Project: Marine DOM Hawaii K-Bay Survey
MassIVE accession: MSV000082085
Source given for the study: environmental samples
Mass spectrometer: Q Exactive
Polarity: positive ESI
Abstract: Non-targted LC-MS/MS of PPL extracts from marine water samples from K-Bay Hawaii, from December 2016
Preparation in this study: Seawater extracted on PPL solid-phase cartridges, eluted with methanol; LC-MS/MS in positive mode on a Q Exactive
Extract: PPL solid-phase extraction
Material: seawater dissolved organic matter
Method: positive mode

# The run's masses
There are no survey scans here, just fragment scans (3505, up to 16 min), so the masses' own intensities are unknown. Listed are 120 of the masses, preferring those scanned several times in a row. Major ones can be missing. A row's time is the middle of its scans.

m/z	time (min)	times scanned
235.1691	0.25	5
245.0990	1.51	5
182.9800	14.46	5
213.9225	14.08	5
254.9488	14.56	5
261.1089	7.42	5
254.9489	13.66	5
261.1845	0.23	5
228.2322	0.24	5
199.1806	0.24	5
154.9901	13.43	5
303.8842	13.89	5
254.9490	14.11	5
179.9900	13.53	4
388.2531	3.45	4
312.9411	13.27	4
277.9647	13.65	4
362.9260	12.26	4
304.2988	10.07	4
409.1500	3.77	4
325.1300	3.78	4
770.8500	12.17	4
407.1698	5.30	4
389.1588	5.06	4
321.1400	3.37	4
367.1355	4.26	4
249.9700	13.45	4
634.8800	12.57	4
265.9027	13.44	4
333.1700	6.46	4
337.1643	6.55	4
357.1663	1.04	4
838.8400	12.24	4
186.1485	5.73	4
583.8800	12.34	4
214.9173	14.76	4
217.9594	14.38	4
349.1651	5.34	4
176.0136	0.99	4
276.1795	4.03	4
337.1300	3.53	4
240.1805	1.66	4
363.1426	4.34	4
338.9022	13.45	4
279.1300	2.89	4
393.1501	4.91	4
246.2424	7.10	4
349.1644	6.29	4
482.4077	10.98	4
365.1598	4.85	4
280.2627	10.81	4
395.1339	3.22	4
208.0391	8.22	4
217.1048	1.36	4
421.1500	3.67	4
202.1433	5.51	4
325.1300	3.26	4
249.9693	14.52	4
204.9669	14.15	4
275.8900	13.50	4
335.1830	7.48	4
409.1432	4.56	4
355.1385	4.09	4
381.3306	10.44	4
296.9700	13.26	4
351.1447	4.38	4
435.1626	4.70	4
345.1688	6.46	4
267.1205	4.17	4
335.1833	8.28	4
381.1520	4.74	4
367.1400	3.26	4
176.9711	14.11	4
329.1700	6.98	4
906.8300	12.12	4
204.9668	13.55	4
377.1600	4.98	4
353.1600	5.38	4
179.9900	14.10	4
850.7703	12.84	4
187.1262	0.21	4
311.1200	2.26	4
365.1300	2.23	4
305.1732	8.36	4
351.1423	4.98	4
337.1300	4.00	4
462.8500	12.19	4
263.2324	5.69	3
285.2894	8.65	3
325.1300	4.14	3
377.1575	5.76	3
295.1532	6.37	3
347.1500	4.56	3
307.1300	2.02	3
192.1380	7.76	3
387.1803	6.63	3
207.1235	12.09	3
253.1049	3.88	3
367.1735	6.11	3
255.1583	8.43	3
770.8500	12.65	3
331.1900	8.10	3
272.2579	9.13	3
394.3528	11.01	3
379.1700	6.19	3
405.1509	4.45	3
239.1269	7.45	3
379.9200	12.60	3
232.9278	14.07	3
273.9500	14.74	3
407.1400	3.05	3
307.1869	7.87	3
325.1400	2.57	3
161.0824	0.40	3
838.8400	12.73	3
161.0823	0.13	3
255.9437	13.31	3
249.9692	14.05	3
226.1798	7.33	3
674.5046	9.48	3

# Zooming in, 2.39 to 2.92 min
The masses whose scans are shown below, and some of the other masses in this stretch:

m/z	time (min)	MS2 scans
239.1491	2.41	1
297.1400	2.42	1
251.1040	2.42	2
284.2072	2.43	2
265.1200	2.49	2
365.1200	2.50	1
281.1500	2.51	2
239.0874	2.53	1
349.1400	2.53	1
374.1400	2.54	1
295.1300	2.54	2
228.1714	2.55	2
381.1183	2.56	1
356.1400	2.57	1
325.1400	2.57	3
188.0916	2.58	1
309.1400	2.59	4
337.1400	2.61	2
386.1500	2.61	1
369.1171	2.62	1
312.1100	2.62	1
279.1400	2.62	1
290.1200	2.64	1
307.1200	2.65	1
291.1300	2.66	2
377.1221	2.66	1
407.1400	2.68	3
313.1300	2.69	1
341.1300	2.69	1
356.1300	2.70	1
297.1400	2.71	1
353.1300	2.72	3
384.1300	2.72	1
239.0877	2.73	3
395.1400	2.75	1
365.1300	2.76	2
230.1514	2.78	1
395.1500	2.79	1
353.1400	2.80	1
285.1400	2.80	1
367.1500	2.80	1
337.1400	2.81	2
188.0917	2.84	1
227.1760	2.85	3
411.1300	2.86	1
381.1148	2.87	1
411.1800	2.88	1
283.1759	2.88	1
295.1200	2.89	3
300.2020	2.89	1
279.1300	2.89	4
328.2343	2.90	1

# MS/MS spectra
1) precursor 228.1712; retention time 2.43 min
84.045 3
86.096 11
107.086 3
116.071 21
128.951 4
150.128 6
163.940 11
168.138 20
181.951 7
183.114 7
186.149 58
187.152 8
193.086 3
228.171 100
Tentative composition C11H22N3O2+.
Peaks: 84.045 = C4H6NO+; 86.096 = C5H12N+; 107.086 = C8H11+; 116.071 = C5H10NO2+; 150.128 = C10H16N+ (loss of CH6N2O2); 168.138 = C10H18NO+ (loss of CH4N2O); 183.114 = C9H15N2O2+ (loss of C2H7N); 186.149 = C10H20NO2+ (loss of CH2N2); 228.171 = precursor

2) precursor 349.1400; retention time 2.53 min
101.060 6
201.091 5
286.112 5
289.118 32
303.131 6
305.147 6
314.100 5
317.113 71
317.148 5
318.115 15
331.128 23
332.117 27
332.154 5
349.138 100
Tentative composition C17H21N2O6+.
Peaks: 101.060 = C5H9O2+; 201.091 = C13H13O2+; 289.118 = C15H17N2O4+ (loss of C2H4O2); 317.113 = C16H17N2O5+ (loss of CH4O); 331.128 = C17H19N2O5+ (loss of H2O); 349.138 = precursor

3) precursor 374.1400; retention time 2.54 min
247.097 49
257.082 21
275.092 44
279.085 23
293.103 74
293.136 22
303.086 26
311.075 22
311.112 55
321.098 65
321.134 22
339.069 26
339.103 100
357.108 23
Likely calcium adduct ion: CaC16H29NO4Cl+. This scan alone may not settle the call.

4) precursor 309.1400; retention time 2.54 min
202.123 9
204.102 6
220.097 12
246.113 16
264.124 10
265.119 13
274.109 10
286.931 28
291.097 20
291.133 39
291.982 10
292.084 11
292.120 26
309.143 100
Likely calcium adduct ion: CaC12H29O4S+.

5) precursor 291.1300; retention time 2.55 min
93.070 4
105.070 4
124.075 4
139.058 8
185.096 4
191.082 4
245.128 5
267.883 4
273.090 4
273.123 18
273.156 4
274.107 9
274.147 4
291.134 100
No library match. Formula: undetermined. Fragments with one fitting formula: 105.070 C8H9+, 93.070 C7H9+.

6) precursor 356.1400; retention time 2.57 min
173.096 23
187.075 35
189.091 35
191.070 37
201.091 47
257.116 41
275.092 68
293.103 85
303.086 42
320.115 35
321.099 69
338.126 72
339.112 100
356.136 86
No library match. Formula: undetermined.

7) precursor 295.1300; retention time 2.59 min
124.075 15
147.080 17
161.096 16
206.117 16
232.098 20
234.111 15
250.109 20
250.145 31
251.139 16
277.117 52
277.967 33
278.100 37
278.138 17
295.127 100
Likely calcium adduct ion: CaC11H24N2O3Na+.

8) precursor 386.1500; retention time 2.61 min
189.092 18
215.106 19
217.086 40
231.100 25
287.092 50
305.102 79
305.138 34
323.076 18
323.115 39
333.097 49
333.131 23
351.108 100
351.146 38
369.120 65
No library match. Formula: undetermined.

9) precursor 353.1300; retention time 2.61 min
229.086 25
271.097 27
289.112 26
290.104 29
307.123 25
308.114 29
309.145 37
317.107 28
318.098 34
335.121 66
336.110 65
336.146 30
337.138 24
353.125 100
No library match. Formula: undetermined. Mass differences fit H2O to 335.121, CH2O2 to 307.123.

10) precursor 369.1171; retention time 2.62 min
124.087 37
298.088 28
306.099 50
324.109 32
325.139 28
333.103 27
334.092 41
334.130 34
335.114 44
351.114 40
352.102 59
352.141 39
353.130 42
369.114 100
Likely calcium adduct ion: CaC15H25N2O4S+.

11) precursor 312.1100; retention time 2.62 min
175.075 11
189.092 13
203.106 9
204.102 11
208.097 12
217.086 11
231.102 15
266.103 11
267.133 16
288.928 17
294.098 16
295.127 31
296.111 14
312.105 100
Tentative composition C14H18NO7+. The call may need more than this one scan.
Peaks: 175.075 = C11H11O2+; 189.092 = C12H13O2+; 203.106 = C13H15O2+; 204.102 = C12H14NO2+; 208.097 = C11H14NO3+; 217.086 = C13H13O3+ (loss of CH5NO4); 266.103 = C13H16NO5+ (loss of CH2O2); 294.098 = C14H16NO6+ (loss of H2O); 312.105 = precursor

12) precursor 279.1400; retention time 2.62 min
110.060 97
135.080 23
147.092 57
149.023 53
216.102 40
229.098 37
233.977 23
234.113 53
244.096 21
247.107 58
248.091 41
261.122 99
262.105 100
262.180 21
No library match. Formula: undetermined.

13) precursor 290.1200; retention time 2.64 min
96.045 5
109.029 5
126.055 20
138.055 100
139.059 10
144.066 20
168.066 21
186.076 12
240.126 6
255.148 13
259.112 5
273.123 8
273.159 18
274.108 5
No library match. Formula candidates: C10H21NNaO7+ 0.10.

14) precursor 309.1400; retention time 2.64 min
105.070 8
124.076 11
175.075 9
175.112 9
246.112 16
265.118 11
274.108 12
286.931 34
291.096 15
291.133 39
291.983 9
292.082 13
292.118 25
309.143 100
Likely calcium adduct ion: CaC12H29O4S+.

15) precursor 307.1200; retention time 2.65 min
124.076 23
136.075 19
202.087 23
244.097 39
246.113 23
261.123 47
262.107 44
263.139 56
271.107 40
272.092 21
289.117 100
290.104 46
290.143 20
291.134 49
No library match. Formula: undetermined.

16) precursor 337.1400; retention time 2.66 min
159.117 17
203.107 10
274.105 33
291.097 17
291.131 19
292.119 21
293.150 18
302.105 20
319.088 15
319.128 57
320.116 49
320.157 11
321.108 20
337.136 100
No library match. Formula: undetermined. Mass differences fit H2O + NH3 to 302.105, CO2 to 293.150, CH3NO to 292.119. Fragments with one fitting formula: 159.117 C12H15+.

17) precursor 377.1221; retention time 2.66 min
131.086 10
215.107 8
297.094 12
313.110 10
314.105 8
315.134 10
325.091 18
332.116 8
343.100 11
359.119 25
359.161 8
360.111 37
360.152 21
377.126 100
Tentative composition C19H21O8+. Another ion of the same compound would help confirm this.

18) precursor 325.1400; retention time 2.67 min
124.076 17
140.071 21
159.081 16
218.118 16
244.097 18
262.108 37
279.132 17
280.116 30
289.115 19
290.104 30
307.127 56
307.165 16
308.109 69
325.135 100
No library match. Formula: undetermined. Mass differences fit H2O + NH3 to 290.104.

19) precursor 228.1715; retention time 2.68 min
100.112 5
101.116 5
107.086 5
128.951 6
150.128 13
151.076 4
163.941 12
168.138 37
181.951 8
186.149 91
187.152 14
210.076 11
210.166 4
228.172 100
Tentative composition C11H22N3O2+.
Peaks: 100.112 = C6H14N+; 107.086 = C8H11+; 150.128 = C10H16N+ (loss of CH6N2O2); 168.138 = C10H18NO+ (loss of CH4N2O); 186.149 = C10H20NO2+ (loss of CH2N2); 228.172 = precursor

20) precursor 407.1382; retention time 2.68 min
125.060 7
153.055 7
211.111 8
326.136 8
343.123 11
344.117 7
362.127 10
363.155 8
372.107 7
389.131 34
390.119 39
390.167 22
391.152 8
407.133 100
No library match. Formula: undetermined. Mass differences fit CH2O2 + H2O to 343.123. Fragments with one fitting formula: 153.055 C8H9O3+, 125.060 C7H9O2+.

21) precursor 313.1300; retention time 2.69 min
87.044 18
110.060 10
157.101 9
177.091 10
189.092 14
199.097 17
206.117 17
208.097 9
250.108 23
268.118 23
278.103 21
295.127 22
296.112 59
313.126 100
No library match. Formula: undetermined. Fragments with one fitting formula: 157.101 C12H13+, 87.044 C4H7O2+.

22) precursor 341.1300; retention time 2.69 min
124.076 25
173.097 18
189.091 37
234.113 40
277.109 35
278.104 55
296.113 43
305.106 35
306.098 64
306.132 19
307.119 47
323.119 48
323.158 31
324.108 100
Likely metal adduct ion.

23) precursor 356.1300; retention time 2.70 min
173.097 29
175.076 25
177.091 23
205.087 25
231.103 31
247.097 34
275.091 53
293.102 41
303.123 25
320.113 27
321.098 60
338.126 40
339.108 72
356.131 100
Likely metal adduct ion.

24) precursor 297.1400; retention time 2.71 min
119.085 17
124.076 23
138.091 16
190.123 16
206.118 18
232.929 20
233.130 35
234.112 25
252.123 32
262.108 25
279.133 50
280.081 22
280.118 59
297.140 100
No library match. Formula: undetermined. Fragments with one fitting formula: 119.085 C9H11+.

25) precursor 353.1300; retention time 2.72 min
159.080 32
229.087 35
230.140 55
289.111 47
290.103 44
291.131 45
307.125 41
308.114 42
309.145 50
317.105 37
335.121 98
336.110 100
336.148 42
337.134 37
Likely metal adduct ion.

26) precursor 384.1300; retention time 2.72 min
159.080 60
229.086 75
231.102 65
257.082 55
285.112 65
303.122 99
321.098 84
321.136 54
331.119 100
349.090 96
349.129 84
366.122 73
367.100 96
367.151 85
Tentative composition C18H18N5O5+.
Peaks: 159.080 = C11H11O+; 229.086 = C14H13O3+; 231.102 = C14H15O3+; 321.098 = C17H13N4O3+ (loss of CH5NO2); 331.119 = C16H17N3O5+•; 366.122 = C18H16N5O4+ (loss of H2O)

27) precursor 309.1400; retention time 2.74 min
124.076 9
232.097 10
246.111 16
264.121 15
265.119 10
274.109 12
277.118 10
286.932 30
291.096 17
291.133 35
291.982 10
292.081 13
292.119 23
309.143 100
Likely calcium adduct ion: CaC12H29O4S+.

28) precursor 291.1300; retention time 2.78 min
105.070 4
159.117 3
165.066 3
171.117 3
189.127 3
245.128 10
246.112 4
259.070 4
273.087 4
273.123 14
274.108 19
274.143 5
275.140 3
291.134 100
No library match. Formula: undetermined. Fragments with one fitting formula: 105.070 C8H9+.

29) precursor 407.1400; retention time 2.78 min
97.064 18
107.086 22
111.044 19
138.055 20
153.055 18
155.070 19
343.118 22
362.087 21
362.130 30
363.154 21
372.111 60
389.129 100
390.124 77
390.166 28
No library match. Formula: undetermined. Mass differences fit H2O to 389.129. Fragments with one fitting formula: 107.086 C8H11+.

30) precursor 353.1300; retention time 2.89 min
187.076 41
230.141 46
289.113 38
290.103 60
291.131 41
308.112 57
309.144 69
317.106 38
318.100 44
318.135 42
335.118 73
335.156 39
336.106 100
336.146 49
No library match. Formula: undetermined. Mass differences fit NH3 to 336.106, CH2O2 + H2O to 289.113.

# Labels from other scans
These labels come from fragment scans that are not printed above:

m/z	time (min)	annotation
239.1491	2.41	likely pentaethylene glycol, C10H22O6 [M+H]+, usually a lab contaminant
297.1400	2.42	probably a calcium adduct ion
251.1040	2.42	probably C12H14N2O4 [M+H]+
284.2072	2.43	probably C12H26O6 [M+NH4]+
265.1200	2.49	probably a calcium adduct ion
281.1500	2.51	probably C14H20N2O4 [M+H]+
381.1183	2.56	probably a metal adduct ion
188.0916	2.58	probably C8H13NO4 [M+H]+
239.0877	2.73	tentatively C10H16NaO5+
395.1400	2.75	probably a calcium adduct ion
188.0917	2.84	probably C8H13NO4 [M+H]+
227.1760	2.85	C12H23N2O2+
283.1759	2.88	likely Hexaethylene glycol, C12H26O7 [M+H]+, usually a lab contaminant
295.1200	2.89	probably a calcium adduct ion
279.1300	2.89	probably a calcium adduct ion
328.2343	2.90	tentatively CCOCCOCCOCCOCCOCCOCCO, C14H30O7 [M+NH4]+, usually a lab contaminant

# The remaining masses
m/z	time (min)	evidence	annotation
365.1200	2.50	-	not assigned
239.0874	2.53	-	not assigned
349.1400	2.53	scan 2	tentatively C17H21N2O6+
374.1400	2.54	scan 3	probably a calcium adduct ion
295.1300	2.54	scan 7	probably a calcium adduct ion
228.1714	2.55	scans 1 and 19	tentatively C11H22N3O2+
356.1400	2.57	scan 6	not assigned
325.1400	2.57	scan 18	not assigned
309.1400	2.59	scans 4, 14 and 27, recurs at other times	probably a calcium adduct ion (perhaps background, or a peak's tail)
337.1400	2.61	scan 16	not assigned
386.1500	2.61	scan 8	not assigned
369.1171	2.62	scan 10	probably a calcium adduct ion
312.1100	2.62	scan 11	tentatively C14H18NO7+
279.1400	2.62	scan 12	not assigned
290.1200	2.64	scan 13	not assigned
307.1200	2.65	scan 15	not assigned
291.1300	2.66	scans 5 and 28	not assigned
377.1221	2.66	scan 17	tentatively C19H21O8+
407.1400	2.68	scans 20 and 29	not assigned
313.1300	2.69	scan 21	not assigned
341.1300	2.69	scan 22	probably a metal adduct ion
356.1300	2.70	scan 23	probably a metal adduct ion
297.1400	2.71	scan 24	not assigned
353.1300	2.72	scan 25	probably a metal adduct ion
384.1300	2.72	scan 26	tentatively C18H18N5O5+
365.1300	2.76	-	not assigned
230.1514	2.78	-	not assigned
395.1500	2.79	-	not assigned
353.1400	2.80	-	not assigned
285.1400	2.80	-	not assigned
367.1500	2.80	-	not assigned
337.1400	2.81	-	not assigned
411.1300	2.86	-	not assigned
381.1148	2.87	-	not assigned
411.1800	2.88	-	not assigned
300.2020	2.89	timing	probably [M+NH4]+ of the molecule that gives 283.1759 (likely Hexaethylene glycol), usually a lab contaminant

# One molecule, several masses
- At 2.88 min, 2 masses probably come from one molecule, likely Hexaethylene glycol (C12H26O7), usually a lab contaminant: 283.1759 [M+H]+ and 300.2020 [M+NH4]+.